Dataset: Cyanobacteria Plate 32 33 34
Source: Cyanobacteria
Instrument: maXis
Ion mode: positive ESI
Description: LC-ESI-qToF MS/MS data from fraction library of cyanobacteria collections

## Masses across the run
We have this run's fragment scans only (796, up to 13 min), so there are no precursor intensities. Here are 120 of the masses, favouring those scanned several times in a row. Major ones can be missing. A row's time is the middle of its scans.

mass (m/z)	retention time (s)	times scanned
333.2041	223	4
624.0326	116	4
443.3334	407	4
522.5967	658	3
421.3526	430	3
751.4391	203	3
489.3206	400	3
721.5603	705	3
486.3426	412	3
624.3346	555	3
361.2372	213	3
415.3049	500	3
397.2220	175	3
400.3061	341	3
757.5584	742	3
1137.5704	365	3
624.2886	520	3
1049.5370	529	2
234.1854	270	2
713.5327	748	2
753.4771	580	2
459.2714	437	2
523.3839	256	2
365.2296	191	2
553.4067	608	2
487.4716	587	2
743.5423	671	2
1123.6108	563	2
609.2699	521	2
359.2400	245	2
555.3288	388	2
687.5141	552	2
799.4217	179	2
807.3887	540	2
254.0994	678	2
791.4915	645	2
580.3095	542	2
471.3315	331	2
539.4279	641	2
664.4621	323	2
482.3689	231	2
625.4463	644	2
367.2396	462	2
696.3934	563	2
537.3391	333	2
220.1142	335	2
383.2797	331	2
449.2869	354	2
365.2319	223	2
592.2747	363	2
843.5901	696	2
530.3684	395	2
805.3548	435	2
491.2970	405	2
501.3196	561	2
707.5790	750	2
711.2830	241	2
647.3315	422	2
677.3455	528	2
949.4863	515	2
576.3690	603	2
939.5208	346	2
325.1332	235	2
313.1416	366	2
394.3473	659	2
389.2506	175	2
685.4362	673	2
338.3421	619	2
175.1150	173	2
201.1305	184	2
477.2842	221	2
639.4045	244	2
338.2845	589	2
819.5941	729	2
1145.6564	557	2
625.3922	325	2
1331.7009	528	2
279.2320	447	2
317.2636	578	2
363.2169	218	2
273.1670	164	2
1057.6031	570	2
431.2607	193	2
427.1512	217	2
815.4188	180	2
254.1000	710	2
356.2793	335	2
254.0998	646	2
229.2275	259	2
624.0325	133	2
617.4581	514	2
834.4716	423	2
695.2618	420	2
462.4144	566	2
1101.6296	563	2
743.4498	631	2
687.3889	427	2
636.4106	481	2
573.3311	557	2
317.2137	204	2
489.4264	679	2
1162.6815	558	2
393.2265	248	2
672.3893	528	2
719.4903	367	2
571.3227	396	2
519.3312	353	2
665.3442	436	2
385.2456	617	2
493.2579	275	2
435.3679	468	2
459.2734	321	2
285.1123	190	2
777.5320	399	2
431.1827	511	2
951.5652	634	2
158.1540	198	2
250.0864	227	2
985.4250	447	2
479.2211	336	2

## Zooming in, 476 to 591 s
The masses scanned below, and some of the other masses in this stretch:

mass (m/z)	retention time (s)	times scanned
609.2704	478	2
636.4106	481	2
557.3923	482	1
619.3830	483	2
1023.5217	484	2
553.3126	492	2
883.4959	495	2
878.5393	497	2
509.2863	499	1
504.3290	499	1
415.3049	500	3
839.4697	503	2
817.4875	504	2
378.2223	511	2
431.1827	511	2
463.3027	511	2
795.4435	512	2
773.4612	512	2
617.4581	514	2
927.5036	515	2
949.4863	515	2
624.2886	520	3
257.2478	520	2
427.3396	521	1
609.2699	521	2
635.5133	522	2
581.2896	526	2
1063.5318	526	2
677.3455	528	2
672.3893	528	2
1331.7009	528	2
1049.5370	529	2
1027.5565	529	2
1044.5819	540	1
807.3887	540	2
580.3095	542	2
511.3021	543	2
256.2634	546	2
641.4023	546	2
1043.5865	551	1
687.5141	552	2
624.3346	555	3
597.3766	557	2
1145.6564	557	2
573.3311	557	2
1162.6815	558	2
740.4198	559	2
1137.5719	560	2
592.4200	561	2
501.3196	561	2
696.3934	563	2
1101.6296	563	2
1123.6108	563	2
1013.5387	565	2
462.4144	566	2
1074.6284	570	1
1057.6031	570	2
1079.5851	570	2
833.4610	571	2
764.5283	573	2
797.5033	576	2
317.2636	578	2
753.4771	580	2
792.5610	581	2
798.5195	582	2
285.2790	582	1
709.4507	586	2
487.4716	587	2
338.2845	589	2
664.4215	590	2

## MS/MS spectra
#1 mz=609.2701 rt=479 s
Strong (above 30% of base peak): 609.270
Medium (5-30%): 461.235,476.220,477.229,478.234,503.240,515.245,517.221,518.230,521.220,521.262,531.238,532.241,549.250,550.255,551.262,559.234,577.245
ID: Ion formula probably C35H37N4O6+. Class: Tetrapyrroles and derivatives.
Assigned peaks:
- 609.270 C35H37N4O6+ precursor
- 577.245 C34H33N4O5+ (loss of CH4O)
- 559.234 C34H31N4O4+
- 551.262 C33H35N4O4+ (loss of C2H2O2)
- 549.250 C33H33N4O4+ (loss of C2H4O2)
- 532.241 C30H34N3O6+ (loss of C5H3N)
- 531.238 C33H31N4O3+ (loss of C2H6O3)
- 521.220 C31H29N4O4+ (loss of C4H8O2)
- 517.221 C32H29N4O3+ (loss of C3H8O3)
- 477.229 C30H29N4O2+

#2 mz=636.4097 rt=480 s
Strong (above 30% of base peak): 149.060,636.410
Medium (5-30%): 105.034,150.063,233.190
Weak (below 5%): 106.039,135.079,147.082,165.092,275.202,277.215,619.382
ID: Ion C35H58NO9+, likely [M+NH4]+ of C35H54O9; structure open. Class: Benzene and substituted derivatives.
Assigned peaks:
- 636.410 C35H58NO9+ precursor
- 277.215 C18H29O2+
- 233.190 C16H25O+
- 149.060 C9H9O2+
- 105.034 C7H5O+
Candidates for C35H54O9 [M+NH4]+, with the chance of each:
- CC(C)(C)CC(C)(C)c1ccc(OCCOCCOCCOCCOCCOCCOCCOC(=O)c2ccccc2)cc1 (in silico), p=17%
- CCCCCCCCc1ccc(OCCOCCOCCOCCOCCOCCOCCOC(=O)c2ccccc2)cc1, p=4%
- none of these, p=79%

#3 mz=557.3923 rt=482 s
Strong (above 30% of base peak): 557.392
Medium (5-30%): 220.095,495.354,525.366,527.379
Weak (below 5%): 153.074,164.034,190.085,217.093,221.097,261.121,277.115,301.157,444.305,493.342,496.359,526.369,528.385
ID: Ion C31H54N2NaO5+, likely [M+Na]+ of C31H54N2O5; structure open.
Assigned peaks:
- 557.392 C31H54N2NaO5+ precursor
- 527.379 C30H52N2NaO4+ (loss of CH2O)
- 525.366 C30H50N2NaO4+ (loss of CH4O)
- 495.354 C29H48N2NaO3+ (loss of C2H6O2)
- 444.305 C25H43NNaO4+
- 277.115 C12H18N2NaO4+
- 261.121 C12H18N2NaO3+
- 217.093 C10H14N2NaO2+
- 190.085 C11H12NO2+
- 164.034 C8H6NO3+
Candidates for C31H54N2O5 [M+Na]+, with the chance of each:
- CCCCCCCCCC(C)=CC(CC=CCCC(=O)N(C)C(COC)C(=O)N1CCCC1C(C)=O)OC, p=33%
- none of these, p=67%

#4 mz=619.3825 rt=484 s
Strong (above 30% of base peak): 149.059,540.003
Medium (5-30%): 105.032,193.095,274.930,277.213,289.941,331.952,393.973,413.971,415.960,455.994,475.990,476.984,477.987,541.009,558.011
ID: Comes out with scan 2, and together they fit one molecule, C35H54O9, as [M+NH4]+ there and [M+H]+ here. The ion is then C35H55O9+.

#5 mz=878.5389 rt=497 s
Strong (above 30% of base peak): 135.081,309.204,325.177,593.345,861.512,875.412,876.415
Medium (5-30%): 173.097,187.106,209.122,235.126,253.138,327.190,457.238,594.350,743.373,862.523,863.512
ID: Mass differences fit NH3 to 861.512. Fragments with one fitting formula: 135.081 C9H11O+. Formula: undetermined. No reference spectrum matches.

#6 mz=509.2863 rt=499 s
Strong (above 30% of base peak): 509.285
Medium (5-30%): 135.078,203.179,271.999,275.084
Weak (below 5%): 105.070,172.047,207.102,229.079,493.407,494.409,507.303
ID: Ion formula probably C29H42NaO6+. This ion alone may not settle the call.

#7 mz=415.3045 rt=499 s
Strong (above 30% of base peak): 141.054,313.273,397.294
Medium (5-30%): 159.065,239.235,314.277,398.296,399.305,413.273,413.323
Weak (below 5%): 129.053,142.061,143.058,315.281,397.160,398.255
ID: Ion formula probably C23H43O6+.
Assigned peaks:
- 397.294 C23H41O5+ (loss of H2O)
- 313.273 C19H37O3+
- 239.235 C16H31O+
- 159.065 C7H11O4+
- 141.054 C7H9O3+

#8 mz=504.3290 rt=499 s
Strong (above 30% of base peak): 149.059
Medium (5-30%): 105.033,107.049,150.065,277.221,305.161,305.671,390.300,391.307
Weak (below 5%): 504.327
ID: The ion is C29H46NO6+. A better scan would help confirm this.
Assigned peaks:
- 504.327 C29H46NO6+ precursor
- 390.300 C24H40NO3+
- 149.059 C9H9O2+
- 107.049 C7H7O+
- 105.033 C7H5O+

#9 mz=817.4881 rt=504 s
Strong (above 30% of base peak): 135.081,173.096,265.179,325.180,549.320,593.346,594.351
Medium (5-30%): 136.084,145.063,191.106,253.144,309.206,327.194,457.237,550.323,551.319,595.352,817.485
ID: Fragments with one fitting formula: 135.081 C9H11O+. Formula: undetermined. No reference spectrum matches.

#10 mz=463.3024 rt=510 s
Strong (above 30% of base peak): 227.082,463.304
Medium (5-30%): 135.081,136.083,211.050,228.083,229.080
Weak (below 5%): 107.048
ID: Ion formula probably C25H44NaO6+.
Assigned peaks:
- 463.304 C25H44NaO6+ precursor
- 135.081 C9H11O+
- 107.048 C7H7O+

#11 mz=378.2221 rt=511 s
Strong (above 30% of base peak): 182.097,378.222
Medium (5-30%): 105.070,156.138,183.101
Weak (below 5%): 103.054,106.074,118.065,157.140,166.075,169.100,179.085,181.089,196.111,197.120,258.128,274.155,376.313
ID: [M+H]+ of C28H27N; best candidate, uncertain: 4-(1-phenylethyl)-N-[4-(1-phenylethyl)phenyl]aniline, CC(c1ccccc1)c1ccc(Nc2ccc(C(C)c3ccccc3)cc2)cc1. Class: Benzene and substituted derivatives.
Assigned peaks:
- 378.222 C28H28N+ precursor
- 196.111 C14H14N+
- 182.097 C13H12N+
- 105.070 C8H9+
Candidates for C28H27N [M+H]+, with the chance of each:
- 4-(1-phenylethyl)-N-[4-(1-phenylethyl)phenyl]aniline, CC(c1ccccc1)c1ccc(Nc2ccc(C(C)c3ccccc3)cc2)cc1, p=67%
- none of these, p=33%

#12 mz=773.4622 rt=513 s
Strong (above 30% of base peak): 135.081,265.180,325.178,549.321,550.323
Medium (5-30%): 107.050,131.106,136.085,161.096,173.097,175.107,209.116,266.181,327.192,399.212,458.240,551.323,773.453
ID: Ion formula probably C47H65O9+.
Assigned peaks:
- 549.321 C34H45O6+
- 399.212 C31H27+
- 325.178 C21H25O3+
- 265.180 C16H25O3+
- 209.116 C12H17O3+
- 173.097 C12H13O+
- 161.096 C11H13O+
- 135.081 C9H11O+
- 131.106 C7H15O2+
- 107.050 C7H7O+
Candidates for C47H64O9 [M+H]+, with the chance of each:
- CCCCOCC(O)COc1ccc(C(C)(C)c2ccc(OCC(O)COc3ccc(C(C)(C)c4ccc(OCC(O)COCCCC)cc4)cc3)cc2)cc1 (in silico), p=14%
- none of these, p=86%

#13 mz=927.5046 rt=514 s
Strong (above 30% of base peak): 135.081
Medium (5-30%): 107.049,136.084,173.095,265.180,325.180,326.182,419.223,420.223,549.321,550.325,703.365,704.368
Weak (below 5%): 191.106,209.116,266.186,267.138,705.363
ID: Ion formula probably C54H67N6O8+.
Assigned peaks:
- 325.180 C21H25O3+
- 265.180 C16H25O3+
- 173.095 C12H13O+
- 135.081 C9H11O+
- 107.049 C7H7O+

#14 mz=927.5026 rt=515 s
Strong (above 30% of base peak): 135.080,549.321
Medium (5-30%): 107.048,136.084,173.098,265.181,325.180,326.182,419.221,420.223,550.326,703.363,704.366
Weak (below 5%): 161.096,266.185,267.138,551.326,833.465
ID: Ion formula probably C54H67N6O8+.
Assigned peaks:
- 833.465 C53H61N4O5+ (loss of CH6N2O3)
- 325.180 C21H25O3+
- 267.138 C18H19O2+
- 265.181 C16H25O3+
- 161.096 C11H13O+
- 135.080 C9H11O+

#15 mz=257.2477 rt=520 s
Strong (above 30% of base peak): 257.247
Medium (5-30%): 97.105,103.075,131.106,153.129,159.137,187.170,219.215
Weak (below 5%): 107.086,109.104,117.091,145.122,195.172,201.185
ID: Tentatively Methyl pentadecanoate, CCCCCCCCCCCCCCC(=O)OC or a related isomer (C16H32O2, [M+H]+).

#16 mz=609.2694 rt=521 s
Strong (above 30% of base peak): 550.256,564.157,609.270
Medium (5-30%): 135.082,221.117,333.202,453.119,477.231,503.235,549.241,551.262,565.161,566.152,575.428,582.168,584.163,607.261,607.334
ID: Ion formula probably C32H42NaO10+.

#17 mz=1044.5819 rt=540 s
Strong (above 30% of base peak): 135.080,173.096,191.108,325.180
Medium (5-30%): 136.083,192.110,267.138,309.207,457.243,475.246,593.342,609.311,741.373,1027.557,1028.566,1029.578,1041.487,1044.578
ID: Ion C63H82NO12+, likely [M+NH4]+ of C63H78O12; structure open.
Assigned peaks:
- 1044.578 C63H82NO12+ precursor
- 1028.566 C63H80O12+•
- 1027.557 C63H79O12+ (loss of NH3)
- 593.342 C43H45O2+
- 475.246 C30H35O5+
- 457.243 C23H37O9+
- 325.180 C21H25O3+
- 309.207 C18H29O4+
- 267.138 C18H19O2+
- 173.096 C12H13O+
- 135.080 C9H11O+

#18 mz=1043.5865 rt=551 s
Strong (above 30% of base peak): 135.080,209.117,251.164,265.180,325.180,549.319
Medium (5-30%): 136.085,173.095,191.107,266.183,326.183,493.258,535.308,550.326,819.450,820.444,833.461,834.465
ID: Formula: undetermined. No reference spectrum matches.

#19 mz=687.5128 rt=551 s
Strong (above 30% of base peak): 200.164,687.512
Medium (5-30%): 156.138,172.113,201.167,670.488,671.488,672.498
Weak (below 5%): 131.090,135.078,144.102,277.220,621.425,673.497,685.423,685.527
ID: Mass differences fit NH3 to 670.488. Fragments with one fitting formula: 172.113 C12H14N+. Formula: undetermined. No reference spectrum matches.

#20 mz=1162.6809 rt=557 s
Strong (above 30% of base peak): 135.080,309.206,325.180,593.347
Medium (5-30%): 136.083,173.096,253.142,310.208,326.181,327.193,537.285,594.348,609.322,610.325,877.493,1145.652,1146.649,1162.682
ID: Mass differences fit NH3 to 1145.652. Formula: undetermined. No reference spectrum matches.

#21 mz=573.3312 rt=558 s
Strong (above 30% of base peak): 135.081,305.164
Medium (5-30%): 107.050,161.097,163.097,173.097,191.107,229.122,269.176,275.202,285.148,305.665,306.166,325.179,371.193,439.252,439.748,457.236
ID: Fragments with one fitting formula: 135.081 C9H11O+, 107.050 C7H7O+. Formula: undetermined. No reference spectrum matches.

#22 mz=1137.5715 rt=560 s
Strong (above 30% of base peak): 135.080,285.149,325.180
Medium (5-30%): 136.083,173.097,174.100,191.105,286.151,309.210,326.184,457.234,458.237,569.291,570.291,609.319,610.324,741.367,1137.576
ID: Ion C72H81O12+, likely [M+H]+ of C72H80O12; structure open.
Assigned peaks:
- 1137.576 C72H81O12+ precursor
- 741.367 C44H53O10+
- 325.180 C21H25O3+
- 285.149 C18H21O3+
- 135.080 C9H11O+

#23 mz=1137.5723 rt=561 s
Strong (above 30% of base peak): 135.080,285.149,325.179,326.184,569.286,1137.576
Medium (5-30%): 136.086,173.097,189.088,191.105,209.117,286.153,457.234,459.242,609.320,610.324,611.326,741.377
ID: Ion C72H81O12+, likely [M+H]+ of C72H80O12; structure open.
Assigned peaks:
- 1137.576 C72H81O12+ precursor
- 459.242 C19H39O12+
- 325.179 C21H25O3+
- 285.149 C18H21O3+
- 209.117 C12H17O3+
- 191.105 C12H15O2+
- 173.097 C12H13O+
- 135.080 C9H11O+

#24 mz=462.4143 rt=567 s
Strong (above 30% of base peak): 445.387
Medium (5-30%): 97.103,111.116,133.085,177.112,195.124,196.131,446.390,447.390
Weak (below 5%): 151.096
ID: Tentatively 2-[2-[2-(2-octadec-9-enoxyethoxy)ethoxy]ethoxy]ethanol, CCCCCCCCC=CCCCCCCCCOCCOCCOCCOCCO or a related isomer (C26H52O5, [M+NH4]+). Class: Organooxygen compounds.
Assigned peaks:
- 445.387 C26H53O5+ (loss of NH3)
- 195.124 C8H19O5+
- 151.096 C6H15O4+
- 111.116 C8H15+

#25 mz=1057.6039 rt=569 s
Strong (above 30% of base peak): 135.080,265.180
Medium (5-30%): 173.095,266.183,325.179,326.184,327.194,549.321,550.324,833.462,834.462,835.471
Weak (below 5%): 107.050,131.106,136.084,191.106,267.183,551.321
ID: Ion C65H85O12+, likely [M+H]+ of C65H84O12; structure open. Class: Benzene and substituted derivatives.
Assigned peaks:
- 833.462 C52H65O9+
- 327.194 C21H27O3+
- 325.179 C21H25O3+
- 265.180 C16H25O3+
- 173.095 C12H13O+
- 135.080 C9H11O+
- 131.106 C7H15O2+
- 107.050 C7H7O+
Candidates for C65H84O12 [M+H]+, with the chance of each:
- CCCCOCC(O)COc1ccc(C(C)(C)c2ccc(OCC(O)COc3ccc(C(C)(C)c4ccc(OCC(O)COc5ccc(C(C)(C)c6ccc(OCC(O)COCCCC)cc6)cc5)cc4)cc3)cc2)cc1 (in silico), p=14%
- CC(C)COCC(O)COc1ccc(C(C)(C)c2ccc(OCC(O)COc3ccc(C(C)(C)c4ccc(OCC(O)COc5ccc(C(C)(C)c6ccc(OCC(O)COCC(C)C)cc6)cc5)cc4)cc3)cc2)cc1 (in silico), p=7%
- none of these, p=79%

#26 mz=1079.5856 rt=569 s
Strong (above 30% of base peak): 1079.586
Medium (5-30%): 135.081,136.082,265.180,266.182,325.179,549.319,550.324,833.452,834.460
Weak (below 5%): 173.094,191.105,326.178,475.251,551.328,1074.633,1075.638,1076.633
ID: Elutes with scan 25, and the two masses fit one molecule, C65H84O12, as [M+H]+ there and [M+Na]+ here. So this ion is probably C65H84NaO12+.
Assigned peaks:
- 1079.586 C65H84NaO12+ precursor
- 834.460 C48H66O12+•
- 833.452 C48H65O12+
- 265.180 C16H25O3+
- 173.094 C10H14NaO+
- 135.081 C9H11O+

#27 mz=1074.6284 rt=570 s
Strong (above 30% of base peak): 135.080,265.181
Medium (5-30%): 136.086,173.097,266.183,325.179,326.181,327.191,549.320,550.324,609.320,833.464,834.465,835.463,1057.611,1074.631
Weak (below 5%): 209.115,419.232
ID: Elutes with scan 25, and the two masses fit one molecule, C65H84O12, as [M+H]+ there and [M+NH4]+ here. So this ion is probably C65H88NO12+.
Assigned peaks:
- 1074.631 C65H88NO12+ precursor
- 835.463 C48H67O12+
- 834.465 C52H66O9+•
- 833.464 C52H65O9+
- 609.320 C39H45O6+
- 325.179 C21H25O3+
- 265.181 C16H25O3+
- 135.080 C9H11O+

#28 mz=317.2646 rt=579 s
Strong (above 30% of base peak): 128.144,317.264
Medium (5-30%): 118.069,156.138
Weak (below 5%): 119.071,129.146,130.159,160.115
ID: Ion formula probably C17H37N2OS+.
Assigned peaks:
- 317.264 C17H37N2OS+ precursor
- 160.115 C8H18NS+
- 156.138 C9H18NO+
- 130.159 C8H20N+
- 128.144 C8H18N+
- 118.069 C5H12NS+
Candidates for C17H36N2OS [M+H]+, with the chance of each:
- CCCCN(CCCC)SC(=O)N(CCCC)CCCC (in silico), p=19%
- none of these, p=81%

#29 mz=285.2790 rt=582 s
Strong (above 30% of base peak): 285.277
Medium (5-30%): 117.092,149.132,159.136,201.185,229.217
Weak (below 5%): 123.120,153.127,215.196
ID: The ion is C18H37O2+.
Assigned peaks:
- 285.277 C18H37O2+ precursor
- 229.217 C14H29O2+ (loss of C4H8)
- 201.185 C12H25O2+ (loss of C6H12)
- 153.127 C10H17O+
- 149.132 C11H17+
- 117.092 C6H13O2+
Candidates for C18H36O2 [M+H]+, with the chance of each:
- Butyl myristate, CCCCCCCCCCCCCC(=O)OCCCC, p=12%
- nonyl nonanoate, CCCCCCCCCOC(=O)CCCCCCCC, p=12%
- dodecan-6-yl hexanoate, CCCCCCC(CCCCC)OC(=O)CCCCC, p=11%
- Hexyl laurate, CCCCCCCCCCCC(=O)OCCCCCC, p=8%
- 7-methyloctyl nonanoate, CCCCCCCCC(=O)OCCCCCCC(C)C (in silico), p=3%
- none of these, p=54%

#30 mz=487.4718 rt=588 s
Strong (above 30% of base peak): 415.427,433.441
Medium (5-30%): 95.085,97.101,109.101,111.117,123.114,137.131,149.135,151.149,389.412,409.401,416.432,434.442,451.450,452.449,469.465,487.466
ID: Ion C30H63O4+, likely [M+H]+ of C30H62O4; structure open. Class: Fatty Acyls.
Assigned peaks:
- 487.466 C30H63O4+ precursor
- 451.450 C30H59O2+ (loss of 2 H2O)
- 433.441 C30H57O+ (loss of 3 H2O)
- 415.427 C30H55+
- 409.401 C27H53O2+
- 389.412 C28H53+
- 111.117 C8H15+
- 109.101 C8H13+
- 97.101 C7H13+
- 95.085 C7H11+
Candidates for C30H62O4 [M+H]+, with the chance of each:
- triacontane-1,3,27,29-tetrol, CC(O)CC(O)CCCCCCCCCCCCCCCCCCCCCCCC(O)CCO, p=29%
- none of these, p=71%

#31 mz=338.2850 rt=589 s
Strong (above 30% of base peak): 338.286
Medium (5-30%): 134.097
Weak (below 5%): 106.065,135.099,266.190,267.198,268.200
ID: The ion is C24H36N+. Class: Benzene and substituted derivatives.
Assigned peaks:
- 338.286 C24H36N+ precursor
- 267.198 C19H25N+•
- 266.190 C19H24N+ (loss of C5H12)
- 134.097 C9H12N+

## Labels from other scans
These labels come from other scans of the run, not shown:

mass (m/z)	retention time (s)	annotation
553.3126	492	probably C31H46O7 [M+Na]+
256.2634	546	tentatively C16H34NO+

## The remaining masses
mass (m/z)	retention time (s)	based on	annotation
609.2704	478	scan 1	tentatively C35H37N4O6+
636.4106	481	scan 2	probably C35H54O9 [M+NH4]+, in a PEG-type series, so probably a contaminant
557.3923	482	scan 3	probably C31H54N2O5 [M+Na]+
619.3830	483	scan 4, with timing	probably [M+H]+ of the molecule that gives 636.4106 (C35H54O9), in a PEG-type series, so probably a contaminant
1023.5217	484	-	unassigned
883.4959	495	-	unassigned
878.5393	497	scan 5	unassigned
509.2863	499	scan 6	tentatively C29H42NaO6+
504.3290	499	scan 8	probably C29H46NO6+, in a PEG-type series, so probably a contaminant
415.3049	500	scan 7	tentatively C23H43O6+
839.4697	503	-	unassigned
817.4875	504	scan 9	unassigned
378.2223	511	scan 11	tentatively 4-(1-phenylethyl)-N-[4-(1-phenylethyl)phenyl]aniline, C28H27N [M+H]+, usually a lab contaminant
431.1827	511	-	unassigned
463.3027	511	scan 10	tentatively C25H44NaO6+
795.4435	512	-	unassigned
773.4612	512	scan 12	tentatively C47H65O9+
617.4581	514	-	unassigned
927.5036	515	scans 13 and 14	tentatively C54H67N6O8+
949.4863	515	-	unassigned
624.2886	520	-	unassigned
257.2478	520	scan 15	tentatively Methyl pentadecanoate or an isomer, C16H32O2 [M+H]+
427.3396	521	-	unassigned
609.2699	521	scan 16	tentatively C32H42NaO10+
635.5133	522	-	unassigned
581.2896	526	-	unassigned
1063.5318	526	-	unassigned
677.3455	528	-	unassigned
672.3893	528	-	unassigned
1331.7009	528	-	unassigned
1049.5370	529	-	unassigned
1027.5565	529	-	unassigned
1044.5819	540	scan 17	probably C63H78O12 [M+NH4]+
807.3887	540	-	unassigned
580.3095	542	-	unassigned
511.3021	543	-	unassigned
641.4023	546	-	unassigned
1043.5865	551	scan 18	unassigned
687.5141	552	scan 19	unassigned
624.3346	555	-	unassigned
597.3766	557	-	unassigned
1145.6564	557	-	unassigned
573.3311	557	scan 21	unassigned
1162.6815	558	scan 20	unassigned
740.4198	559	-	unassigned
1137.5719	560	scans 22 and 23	probably C72H80O12 [M+H]+
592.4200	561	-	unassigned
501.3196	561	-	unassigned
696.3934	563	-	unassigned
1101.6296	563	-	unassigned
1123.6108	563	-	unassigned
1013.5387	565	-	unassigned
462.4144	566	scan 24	tentatively 2-[2-[2-(2-octadec-9-enoxyethoxy)ethoxy]ethoxy]ethanol or an isomer, C26H52O5 [M+NH4]+, usually a lab contaminant
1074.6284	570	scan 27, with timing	probably [M+NH4]+ of the molecule that gives 1057.6031 (C65H84O12)
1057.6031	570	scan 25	probably C65H84O12 [M+H]+
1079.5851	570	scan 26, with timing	probably [M+Na]+ of the molecule that gives 1057.6031 (C65H84O12)
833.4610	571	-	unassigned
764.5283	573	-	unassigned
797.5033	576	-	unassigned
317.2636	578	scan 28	tentatively C17H37N2OS+
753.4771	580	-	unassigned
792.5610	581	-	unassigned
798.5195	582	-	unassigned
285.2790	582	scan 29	C18H37O2+
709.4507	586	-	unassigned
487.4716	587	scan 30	probably C30H62O4 [M+H]+
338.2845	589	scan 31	C24H36N+
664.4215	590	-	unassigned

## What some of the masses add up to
- At 481 s, 2 masses probably come from one molecule, C35H54O9, in a PEG-type series, so probably a contaminant: 636.4106 [M+NH4]+ and 619.3830 [M+H]+.
- At 570 s, 3 masses probably come from one molecule, C65H84O12: 1057.6031 [M+H]+, 1079.5851 [M+Na]+ and 1074.6284 [M+NH4]+.